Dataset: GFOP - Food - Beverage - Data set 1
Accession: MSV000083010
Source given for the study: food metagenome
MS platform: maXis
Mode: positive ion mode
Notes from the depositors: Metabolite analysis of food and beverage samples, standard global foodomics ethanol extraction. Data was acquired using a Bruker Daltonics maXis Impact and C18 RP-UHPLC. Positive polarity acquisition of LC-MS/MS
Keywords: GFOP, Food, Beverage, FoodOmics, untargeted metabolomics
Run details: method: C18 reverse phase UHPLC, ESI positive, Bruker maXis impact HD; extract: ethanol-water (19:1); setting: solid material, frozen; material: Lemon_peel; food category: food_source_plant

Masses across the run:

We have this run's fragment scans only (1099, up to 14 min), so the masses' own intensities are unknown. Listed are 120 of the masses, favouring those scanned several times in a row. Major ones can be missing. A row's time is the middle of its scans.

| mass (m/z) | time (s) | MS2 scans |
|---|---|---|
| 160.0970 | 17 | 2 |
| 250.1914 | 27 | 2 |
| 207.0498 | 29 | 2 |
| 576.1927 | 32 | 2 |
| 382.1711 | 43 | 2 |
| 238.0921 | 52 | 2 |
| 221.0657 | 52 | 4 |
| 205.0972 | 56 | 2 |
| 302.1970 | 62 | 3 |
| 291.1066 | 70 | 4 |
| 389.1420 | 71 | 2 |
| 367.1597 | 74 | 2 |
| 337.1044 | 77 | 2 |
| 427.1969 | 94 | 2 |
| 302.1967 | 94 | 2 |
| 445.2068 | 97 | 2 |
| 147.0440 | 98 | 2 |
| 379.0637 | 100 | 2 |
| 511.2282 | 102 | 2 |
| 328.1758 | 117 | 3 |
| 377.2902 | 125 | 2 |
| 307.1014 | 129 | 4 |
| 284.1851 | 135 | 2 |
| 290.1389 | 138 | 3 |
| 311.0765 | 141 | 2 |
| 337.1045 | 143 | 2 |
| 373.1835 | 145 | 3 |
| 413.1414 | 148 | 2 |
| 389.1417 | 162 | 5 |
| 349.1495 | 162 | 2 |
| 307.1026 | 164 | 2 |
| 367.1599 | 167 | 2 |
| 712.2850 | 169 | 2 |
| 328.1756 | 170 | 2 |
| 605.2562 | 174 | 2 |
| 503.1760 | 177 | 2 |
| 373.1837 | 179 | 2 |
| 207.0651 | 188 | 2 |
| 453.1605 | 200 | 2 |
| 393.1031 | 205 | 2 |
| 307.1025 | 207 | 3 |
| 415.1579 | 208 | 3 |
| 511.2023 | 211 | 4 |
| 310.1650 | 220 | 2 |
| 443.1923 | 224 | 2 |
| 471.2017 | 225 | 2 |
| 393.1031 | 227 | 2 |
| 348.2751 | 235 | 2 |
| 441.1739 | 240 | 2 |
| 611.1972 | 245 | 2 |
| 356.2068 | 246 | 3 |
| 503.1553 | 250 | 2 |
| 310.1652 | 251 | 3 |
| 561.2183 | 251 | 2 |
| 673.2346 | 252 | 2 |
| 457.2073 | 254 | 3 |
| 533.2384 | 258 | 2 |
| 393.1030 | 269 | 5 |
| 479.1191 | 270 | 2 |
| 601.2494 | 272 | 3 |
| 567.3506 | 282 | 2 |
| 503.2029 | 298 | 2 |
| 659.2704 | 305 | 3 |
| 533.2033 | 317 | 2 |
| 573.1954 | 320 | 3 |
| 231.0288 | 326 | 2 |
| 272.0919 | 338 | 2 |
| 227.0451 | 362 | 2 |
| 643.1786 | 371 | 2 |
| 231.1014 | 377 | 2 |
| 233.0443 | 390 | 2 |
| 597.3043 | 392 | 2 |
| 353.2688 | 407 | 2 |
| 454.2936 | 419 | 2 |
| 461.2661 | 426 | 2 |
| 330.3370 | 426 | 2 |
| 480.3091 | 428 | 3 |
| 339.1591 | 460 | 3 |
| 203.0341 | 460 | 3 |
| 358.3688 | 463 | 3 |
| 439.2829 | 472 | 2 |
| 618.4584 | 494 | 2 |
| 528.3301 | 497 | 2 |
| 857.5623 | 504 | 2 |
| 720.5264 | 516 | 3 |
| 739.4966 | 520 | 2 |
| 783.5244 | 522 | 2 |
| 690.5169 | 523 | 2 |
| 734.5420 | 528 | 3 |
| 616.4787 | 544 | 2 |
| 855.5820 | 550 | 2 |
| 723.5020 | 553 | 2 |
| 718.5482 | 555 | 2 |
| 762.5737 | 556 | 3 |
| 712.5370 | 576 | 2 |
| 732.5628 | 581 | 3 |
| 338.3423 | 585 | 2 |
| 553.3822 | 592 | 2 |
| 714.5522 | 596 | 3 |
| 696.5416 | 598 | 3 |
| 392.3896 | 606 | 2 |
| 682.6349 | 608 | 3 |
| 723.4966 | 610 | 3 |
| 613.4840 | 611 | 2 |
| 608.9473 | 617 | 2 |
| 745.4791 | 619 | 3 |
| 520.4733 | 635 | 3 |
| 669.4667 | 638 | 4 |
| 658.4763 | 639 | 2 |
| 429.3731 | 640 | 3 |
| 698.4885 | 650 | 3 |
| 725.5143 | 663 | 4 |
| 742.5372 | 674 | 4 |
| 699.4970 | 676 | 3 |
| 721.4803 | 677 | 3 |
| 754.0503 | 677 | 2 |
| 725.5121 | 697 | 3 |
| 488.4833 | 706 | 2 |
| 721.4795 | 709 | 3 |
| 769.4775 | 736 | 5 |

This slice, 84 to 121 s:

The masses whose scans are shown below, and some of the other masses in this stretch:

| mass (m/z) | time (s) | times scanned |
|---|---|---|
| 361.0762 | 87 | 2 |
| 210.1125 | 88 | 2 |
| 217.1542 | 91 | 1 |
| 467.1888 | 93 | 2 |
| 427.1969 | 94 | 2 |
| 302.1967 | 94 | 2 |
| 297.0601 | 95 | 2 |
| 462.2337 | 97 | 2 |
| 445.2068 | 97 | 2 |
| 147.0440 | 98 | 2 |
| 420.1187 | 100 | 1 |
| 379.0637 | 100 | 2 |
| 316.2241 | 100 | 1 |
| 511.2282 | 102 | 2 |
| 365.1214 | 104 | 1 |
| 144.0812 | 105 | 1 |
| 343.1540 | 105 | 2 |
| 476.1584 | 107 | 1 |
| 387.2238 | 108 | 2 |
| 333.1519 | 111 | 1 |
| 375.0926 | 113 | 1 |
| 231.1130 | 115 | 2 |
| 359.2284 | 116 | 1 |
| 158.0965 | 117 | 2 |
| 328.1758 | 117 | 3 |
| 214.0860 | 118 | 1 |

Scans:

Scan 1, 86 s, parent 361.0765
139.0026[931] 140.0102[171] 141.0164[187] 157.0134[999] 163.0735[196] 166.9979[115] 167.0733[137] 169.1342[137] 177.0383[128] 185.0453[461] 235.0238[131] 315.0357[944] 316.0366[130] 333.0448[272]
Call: Losses from the precursor: C2H4 to 333.0448, C2H6O to 315.0357, C6H8O6 to 185.0453. By mass alone: 157.0134 C6H5O5+.

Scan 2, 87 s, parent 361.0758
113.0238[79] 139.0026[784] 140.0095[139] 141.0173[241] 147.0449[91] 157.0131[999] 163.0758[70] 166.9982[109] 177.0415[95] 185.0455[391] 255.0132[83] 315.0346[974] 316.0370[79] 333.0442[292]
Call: Losses from the precursor: C2H4 to 333.0442, C2H6O to 315.0346. By mass alone: 113.0238 C5H5O3+. Formula candidates: C13H12F3N4O5+ 0.27.

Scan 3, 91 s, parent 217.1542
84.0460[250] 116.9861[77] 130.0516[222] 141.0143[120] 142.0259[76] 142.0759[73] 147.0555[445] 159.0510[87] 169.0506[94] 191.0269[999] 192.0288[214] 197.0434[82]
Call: Best ion formula, uncertain: C10H21N2O3+. A better scan would help confirm this. Some main peaks are unassigned, so the spectrum may be mixed.

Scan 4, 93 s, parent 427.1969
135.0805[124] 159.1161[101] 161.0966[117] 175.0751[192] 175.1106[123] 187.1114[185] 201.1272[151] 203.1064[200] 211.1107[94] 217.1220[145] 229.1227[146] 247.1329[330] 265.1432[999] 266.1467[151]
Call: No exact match. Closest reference: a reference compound, CC(C=CC1(O)C2(C)COC1(C)CC(OC1OC(CO)C(O)C(O)C1O)C2)=CC(=O)O ([M+H]+ 445.2068), shifted by -18.0106 (-H2O). Ion formula C21H31O9+. Likely change: water lost: an anhydro form, or an in-source dehydration ion of the same compound. The formula is firmer than the structure.
Peak formulas, by exact mass: 135.0805: C9H11O+; 159.1161: C12H15+; 161.0966: C11H13O+; 175.0751: C11H11O2+; 187.1114: C13H15O+; 201.1272: C14H17O+; 217.1220: C14H17O2+; 229.1227: C15H17O2+; 247.1329: C15H19O3+; 265.1432: C15H21O4+

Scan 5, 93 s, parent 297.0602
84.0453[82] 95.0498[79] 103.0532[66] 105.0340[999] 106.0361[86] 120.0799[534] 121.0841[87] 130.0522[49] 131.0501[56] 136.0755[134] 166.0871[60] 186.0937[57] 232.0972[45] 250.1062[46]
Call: By mass alone: 95.0498 C6H7O+.

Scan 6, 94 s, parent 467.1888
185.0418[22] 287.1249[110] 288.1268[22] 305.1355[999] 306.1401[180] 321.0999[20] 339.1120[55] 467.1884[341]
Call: Ion C21H32NaO10+, likely [M+Na]+ of C21H32O10; structure open.
Peak formulas, by exact mass: 287.1249: C15H20NaO4+; 305.1355: C15H22NaO5+; 467.1884: C21H32NaO10+ precursor

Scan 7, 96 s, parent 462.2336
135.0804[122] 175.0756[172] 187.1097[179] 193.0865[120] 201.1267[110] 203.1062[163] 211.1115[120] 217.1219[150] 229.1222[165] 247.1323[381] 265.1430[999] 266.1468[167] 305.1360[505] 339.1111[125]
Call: Appears at about the same time as scan 6, and the two masses fit one molecule, C21H32O10, as [M+Na]+ there and [M+NH4]+ here. The ion is then C21H36NO10+.
Peak formulas, by exact mass: 135.0804: C9H11O+; 175.0756: C11H11O2+; 193.0865: C11H13O3+; 201.1267: C14H17O+; 203.1062: C13H15O2+; 211.1115: C15H15O+; 217.1219: C14H17O2+; 229.1222: C15H17O2+; 247.1323: C15H19O3+; 265.1430: C15H21O4+
Chance of each structure for C21H32O10 [M+NH4]+: dihydrophaseic acid 4-O-glucoside, CC(C=CC1(O)C2(C)COC1(C)CC(OC1OC(CO)C(O)C(O)C1O)C2)=CC(=O)O: 0.14; other: 0.86

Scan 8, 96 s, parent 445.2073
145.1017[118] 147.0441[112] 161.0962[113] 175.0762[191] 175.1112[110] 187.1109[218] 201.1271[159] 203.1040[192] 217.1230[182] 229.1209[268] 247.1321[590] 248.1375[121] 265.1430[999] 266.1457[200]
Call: Elutes with scan 6, and the two masses fit one molecule, C21H32O10, as [M+Na]+ there and [M+H]+ here. Likely dihydrophaseic acid 4-O-glucoside, CC(C=CC1(O)C2(C)COC1(C)CC(OC1OC(CO)C(O)C(O)C1O)C2)=CC(=O)O or a close isomer (C21H32O10, [M+H]+).
Peak formulas, by exact mass: 145.1017: C11H13+; 147.0441: C9H7O2+; 161.0962: C11H13O+; 175.0762: C11H11O2+; 175.1112: C12H15O+; 201.1271: C14H17O+; 217.1230: C14H17O2+; 265.1430: C15H21O4+
Chance of each structure for C21H32O10 [M+H]+: dihydrophaseic acid 4-O-glucoside, CC(C=CC1(O)C2(C)COC1(C)CC(OC1OC(CO)C(O)C(O)C1O)C2)=CC(=O)O: 0.44; CC1C2(OC3OC(CO)C(O)C(O)C3O)CC34CC(=O)OC3(CC(O)C4C)C1(C)CO2: 0.09; other: 0.47

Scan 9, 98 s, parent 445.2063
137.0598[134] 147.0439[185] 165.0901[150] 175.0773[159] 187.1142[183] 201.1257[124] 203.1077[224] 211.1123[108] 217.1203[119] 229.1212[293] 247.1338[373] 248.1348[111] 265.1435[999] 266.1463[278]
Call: Comes out with scan 6, and together they fit one molecule, C21H32O10, as [M+Na]+ there and [M+H]+ here. Tentatively dihydrophaseic acid 4-O-glucoside, CC(C=CC1(O)C2(C)COC1(C)CC(OC1OC(CO)C(O)C(O)C1O)C2)=CC(=O)O or a related isomer (C21H32O10, [M+H]+).
Peak formulas, by exact mass: 137.0598: C8H9O2+; 147.0439: C9H7O2+; 203.1077: C13H15O2+; 211.1123: C15H15O+; 247.1338: C15H19O3+; 265.1435: C15H21O4+

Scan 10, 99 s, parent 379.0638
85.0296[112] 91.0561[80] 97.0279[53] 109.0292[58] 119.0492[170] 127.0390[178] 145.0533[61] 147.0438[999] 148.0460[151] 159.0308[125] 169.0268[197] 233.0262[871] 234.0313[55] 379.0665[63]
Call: Tentatively Coumaroyl + C6H9O8, O=C(C=Cc1ccc(O)cc1)OC(C(=O)O)C(O)C(O)C(O)C(=O)O (C15H16O10, [M+Na]+).
Peak formulas, by exact mass: 97.0279: C5H5O2+; 109.0292: C6H5O2+; 119.0492: C8H7O+; 127.0390: C6H7O3+; 147.0438: C9H7O2+; 169.0268: C9H6NaO2+; 233.0262: C6H10NaO8+; 379.0665: C15H16NaO10+ precursor
Chance of each structure for C15H16O10 [M+Na]+: Coumaroyl + C6H9O8, O=C(C=Cc1ccc(O)cc1)OC(C(=O)O)C(O)C(O)C(O)C(=O)O: 0.64; other: 0.36

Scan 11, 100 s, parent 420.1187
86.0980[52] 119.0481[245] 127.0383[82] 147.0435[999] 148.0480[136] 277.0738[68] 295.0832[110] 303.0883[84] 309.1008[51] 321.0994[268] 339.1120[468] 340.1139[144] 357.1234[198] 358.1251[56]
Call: Unknown.

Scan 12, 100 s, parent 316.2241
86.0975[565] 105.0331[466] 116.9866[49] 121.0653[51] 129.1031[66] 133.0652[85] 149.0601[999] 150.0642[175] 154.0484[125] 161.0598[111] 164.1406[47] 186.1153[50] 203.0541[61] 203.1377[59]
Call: Best ion formula, uncertain: C15H30N3O4+. A better scan would help confirm this.
Peak formulas, by exact mass: 105.0331: C7H5O+; 121.0653: C8H9O+; 129.1031: C6H13N2O+; 133.0652: C9H9O+; 149.0601: C9H9O2+; 161.0598: C10H9O2+

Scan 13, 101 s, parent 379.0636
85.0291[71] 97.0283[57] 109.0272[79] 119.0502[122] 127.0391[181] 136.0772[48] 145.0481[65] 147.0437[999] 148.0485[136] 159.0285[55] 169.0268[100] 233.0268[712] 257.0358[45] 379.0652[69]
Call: Tentatively Coumaroyl + C6H9O8, O=C(C=Cc1ccc(O)cc1)OC(C(=O)O)C(O)C(O)C(O)C(=O)O (C15H16O10, [M+Na]+).
Peak formulas, by exact mass: 85.0291: C4H5O2+; 97.0283: C5H5O2+; 119.0502: C8H7O+; 127.0391: C6H7O3+; 145.0481: C4H10NaO4+; 147.0437: C9H7O2+; 159.0285: C6H7O5+; 169.0268: C9H6NaO2+; 233.0268: C6H10NaO8+; 379.0652: C15H16NaO10+ precursor
Chance of each structure for C15H16O10 [M+Na]+: Coumaroyl + C6H9O8, O=C(C=Cc1ccc(O)cc1)OC(C(=O)O)C(O)C(O)C(O)C(=O)O: 0.64; other: 0.36

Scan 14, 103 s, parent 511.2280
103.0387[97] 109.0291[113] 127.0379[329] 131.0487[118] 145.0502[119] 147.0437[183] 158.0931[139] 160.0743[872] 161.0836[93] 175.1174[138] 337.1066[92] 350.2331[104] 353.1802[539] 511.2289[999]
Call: By mass alone: 109.0291 C6H5O2+, 103.0387 C4H7O3+.

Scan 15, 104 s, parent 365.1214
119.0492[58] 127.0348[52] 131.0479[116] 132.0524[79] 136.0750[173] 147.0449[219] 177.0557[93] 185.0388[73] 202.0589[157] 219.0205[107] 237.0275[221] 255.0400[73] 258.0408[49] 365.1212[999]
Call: Ion formula C16H22NaO8+; adduct and structure open. A better scan would help confirm this.

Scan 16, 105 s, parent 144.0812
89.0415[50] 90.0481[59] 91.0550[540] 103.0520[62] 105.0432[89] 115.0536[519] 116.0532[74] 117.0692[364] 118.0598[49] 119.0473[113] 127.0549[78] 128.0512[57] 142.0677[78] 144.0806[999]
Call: Best ion formula, uncertain: C10H10N+. A better scan would help confirm this.
Peak formulas, by exact mass: 91.0550: C7H7+; 115.0536: C9H7+; 117.0692: C9H9+; 127.0549: C10H7+; 144.0806: C10H10N+ precursor

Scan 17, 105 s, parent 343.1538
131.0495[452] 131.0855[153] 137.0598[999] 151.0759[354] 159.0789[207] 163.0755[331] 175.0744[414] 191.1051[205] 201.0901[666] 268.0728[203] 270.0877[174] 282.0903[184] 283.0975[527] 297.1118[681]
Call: Ion C20H23O5+, likely [M+H]+ of C20H22O5; structure open.
Peak formulas, by exact mass: 131.0495: C9H7O+; 131.0855: C10H11+; 137.0598: C8H9O2+; 151.0759: C9H11O2+; 163.0755: C10H11O2+; 268.0728: C16H12O4+•; 283.0975: C17H15O4+; 297.1118: C18H17O4+

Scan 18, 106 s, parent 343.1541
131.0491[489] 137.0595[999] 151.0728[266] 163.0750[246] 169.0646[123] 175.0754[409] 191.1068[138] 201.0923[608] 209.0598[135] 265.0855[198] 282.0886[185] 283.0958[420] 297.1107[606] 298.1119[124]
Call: Ion C20H23O5+, likely [M+H]+ of C20H22O5; structure open.
Peak formulas, by exact mass: 131.0491: C9H7O+; 137.0595: C8H9O2+; 163.0750: C10H11O2+; 169.0646: C12H9O+; 175.0754: C11H11O2+; 191.1068: C12H15O2+; 209.0598: C14H9O2+; 265.0855: C17H13O3+; 282.0886: C17H14O4+•; 283.0958: C17H15O4+

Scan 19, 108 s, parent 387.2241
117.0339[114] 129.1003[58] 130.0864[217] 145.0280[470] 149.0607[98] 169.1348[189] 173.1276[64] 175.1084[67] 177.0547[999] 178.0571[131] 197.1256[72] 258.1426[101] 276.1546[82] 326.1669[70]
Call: Ion C17H31N4O6+, likely [M+H]+ of C17H30N4O6; structure open. Likely class: Polypeptides. A better scan would help confirm this.
Peak formulas, by exact mass: 117.0339: C8H5O+; 130.0864: C6H12NO2+; 145.0280: C9H5O2+; 149.0607: C9H9O2+; 173.1276: C8H17N2O2+; 175.1084: C7H15N2O3+; 177.0547: C10H9O3+; 276.1546: C11H22N3O5+

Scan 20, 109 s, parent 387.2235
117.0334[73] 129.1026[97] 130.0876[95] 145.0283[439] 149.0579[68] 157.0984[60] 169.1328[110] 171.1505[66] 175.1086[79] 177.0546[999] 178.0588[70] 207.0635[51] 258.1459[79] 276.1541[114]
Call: Ion C17H31N4O6+, likely [M+H]+ of C17H30N4O6; structure open. A better scan would help confirm this.
Peak formulas, by exact mass: 117.0334: C8H5O+; 129.1026: C6H13N2O+; 145.0283: C9H5O2+; 169.1328: C9H17N2O+; 175.1086: C7H15N2O3+; 177.0546: C10H9O3+; 258.1459: C11H20N3O4+

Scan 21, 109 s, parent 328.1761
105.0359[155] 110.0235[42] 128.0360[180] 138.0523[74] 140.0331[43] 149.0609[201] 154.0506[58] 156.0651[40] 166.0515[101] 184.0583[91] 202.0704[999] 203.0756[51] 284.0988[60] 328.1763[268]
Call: By mass alone: 154.0506 C7H8NO3+. Formula candidates: C16H26NO6+ 0.30.

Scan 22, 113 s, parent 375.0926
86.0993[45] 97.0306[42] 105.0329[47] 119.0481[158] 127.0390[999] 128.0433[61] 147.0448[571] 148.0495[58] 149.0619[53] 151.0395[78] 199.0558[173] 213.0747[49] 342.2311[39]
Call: Ion C15H19O11+, likely [M+H]+ of C15H18O11; structure open. This ion alone may not settle the call.
Peak formulas, by exact mass: 105.0329: C7H5O+; 127.0390: C6H7O3+; 147.0448: C9H7O2+; 151.0395: C8H7O3+

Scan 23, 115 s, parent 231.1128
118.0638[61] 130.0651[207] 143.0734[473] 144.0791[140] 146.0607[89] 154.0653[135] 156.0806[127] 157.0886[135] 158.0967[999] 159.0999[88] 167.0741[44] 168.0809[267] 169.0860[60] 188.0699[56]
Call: C13H14N2O2, seen as [M+H]+. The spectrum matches Tetrahydroharman-3-carboxylic acid, CC1NC(C(=O)O)Cc2c1[nH]c1ccccc21 (MSI level 2).
Peak formulas, by exact mass: 130.0651: C9H8N+ indolylmethyl (quinolinium); 143.0734: C10H9N+•; 146.0607: C9H8NO+; 154.0653: C11H8N+; 156.0806: C11H10N+; 157.0886: C11H11N+•; 158.0967: C11H12N+; 168.0809: C12H10N+; 188.0699: C11H10NO2+

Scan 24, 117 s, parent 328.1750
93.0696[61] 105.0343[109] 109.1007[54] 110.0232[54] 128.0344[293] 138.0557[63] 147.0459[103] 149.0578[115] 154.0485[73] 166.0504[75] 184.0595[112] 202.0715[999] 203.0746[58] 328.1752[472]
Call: Ion C16H26NO6+, likely [M+H]+ of C16H25NO6; structure open.
Peak formulas, by exact mass: 93.0696: C7H9+; 105.0343: C7H5O+; 109.1007: C8H13+; 110.0232: C5H4NO2+; 128.0344: C5H6NO3+; 138.0557: C7H8NO2+; 166.0504: C8H8NO3+; 202.0715: C8H12NO5+; 328.1752: C16H26NO6+ precursor

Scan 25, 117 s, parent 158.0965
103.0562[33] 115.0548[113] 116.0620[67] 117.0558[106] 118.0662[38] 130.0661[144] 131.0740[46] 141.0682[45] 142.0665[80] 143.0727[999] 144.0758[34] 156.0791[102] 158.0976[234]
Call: Ion formula C11H12N+; adduct and structure open. May be an in-source fragment.
Peak formulas, by exact mass: 115.0548: C9H7+; 130.0661: C9H8N+; 143.0727: C10H9N+•; 158.0976: C11H12N+ precursor

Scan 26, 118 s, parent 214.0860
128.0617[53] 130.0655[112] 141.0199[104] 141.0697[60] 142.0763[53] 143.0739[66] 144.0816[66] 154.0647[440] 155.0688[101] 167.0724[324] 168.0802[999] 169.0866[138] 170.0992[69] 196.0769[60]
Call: Appears at about the same time as scan 23, and the two masses fit one molecule, C13H14N2O2, as [M+H]+ there and [M+H-NH3]+ here. So this ion is probably C13H12NO2+.
Peak formulas, by exact mass: 130.0655: C9H8N+; 141.0697: C11H9+; 144.0816: C10H10N+; 154.0647: C11H8N+; 167.0724: C12H9N+•; 168.0802: C12H10N+
Chance of each structure for C13H11NO2 [M+H]+: 5-(1H-indol-3-yl)penta-2,4-dienoic acid, O=C(O)C=CC=Cc1c[nH]c2ccccc12: 0.05; 2-(3H-pyrrolo[1,2-a]indol-3-yl)acetic acid, O=C(O)CC1C=Cn2c1cc1ccccc12: 0.05; other: 0.90

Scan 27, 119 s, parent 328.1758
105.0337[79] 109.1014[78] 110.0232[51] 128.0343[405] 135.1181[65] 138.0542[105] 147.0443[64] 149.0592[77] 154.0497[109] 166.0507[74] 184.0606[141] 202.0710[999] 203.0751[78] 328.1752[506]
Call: Ion C16H26NO6+, likely [M+H]+ of C16H25NO6; structure open.
Peak formulas, by exact mass: 105.0337: C7H5O+; 109.1014: C8H13+; 110.0232: C5H4NO2+; 128.0343: C5H6NO3+; 138.0542: C7H8NO2+; 147.0443: C9H7O2+; 149.0592: C9H9O2+; 154.0497: C7H8NO3+; 166.0507: C8H8NO3+; 184.0606: C8H10NO4+; 202.0710: C8H12NO5+; 328.1752: C16H26NO6+ precursor

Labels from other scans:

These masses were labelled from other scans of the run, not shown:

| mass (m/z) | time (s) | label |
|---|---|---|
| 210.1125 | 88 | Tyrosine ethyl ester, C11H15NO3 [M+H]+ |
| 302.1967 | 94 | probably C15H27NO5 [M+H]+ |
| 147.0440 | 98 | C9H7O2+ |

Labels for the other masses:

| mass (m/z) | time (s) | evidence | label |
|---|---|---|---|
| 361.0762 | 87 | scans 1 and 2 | unlabelled |
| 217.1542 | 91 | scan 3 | tentatively C10H21N2O3+ (the spectrum may be mixed) |
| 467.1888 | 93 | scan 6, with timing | probably [M+Na]+ of the molecule that gives 445.2068 (likely dihydrophaseic acid 4-O-glucoside or an isomer) |
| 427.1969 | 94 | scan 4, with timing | probably [M+H-H2O]+ of the molecule that gives 445.2068 (likely dihydrophaseic acid 4-O-glucoside or an isomer) |
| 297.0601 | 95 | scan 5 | unlabelled |
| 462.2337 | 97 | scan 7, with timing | probably [M+NH4]+ of the molecule that gives 445.2068 (likely dihydrophaseic acid 4-O-glucoside or an isomer) |
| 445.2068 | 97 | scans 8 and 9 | likely dihydrophaseic acid 4-O-glucoside or an isomer, C21H32O10 [M+H]+ |
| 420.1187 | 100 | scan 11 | unlabelled |
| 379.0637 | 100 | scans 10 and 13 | tentatively Coumaroyl + C6H9O8, C15H16O10 [M+Na]+ |
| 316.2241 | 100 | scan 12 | tentatively C15H30N3O4+ |
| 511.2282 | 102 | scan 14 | unlabelled |
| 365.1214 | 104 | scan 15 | probably C16H22NaO8+ |
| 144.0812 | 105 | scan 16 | tentatively C10H10N+ |
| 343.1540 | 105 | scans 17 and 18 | probably C20H22O5 [M+H]+ |
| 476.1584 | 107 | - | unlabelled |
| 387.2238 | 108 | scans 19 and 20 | probably C17H30N4O6 [M+H]+ |
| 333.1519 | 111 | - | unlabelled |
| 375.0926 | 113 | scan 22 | probably C15H18O11 [M+H]+ |
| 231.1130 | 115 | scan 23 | putatively Tetrahydroharman-3-carboxylic acid, C13H14N2O2 [M+H]+ |
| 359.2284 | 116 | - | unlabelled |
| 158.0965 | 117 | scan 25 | probably C11H12N+ |
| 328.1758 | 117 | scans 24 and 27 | probably C16H25NO6 [M+H]+ |
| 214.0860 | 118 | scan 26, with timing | probably [M+H-NH3]+ of the molecule that gives 231.1130 (putatively Tetrahydroharman-3-carboxylic acid) |

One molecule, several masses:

- At 97 s, 4 masses probably come from one molecule, likely dihydrophaseic acid 4-O-glucoside or an isomer (C21H32O10): 445.2068 [M+H]+, 467.1888 [M+Na]+, 462.2337 [M+NH4]+ and 427.1969 [M+H-H2O]+.
- At 115 s, 2 masses probably come from one molecule, putatively Tetrahydroharman-3-carboxylic acid (C13H14N2O2): 231.1130 [M+H]+ and 214.0860 [M+H-NH3]+.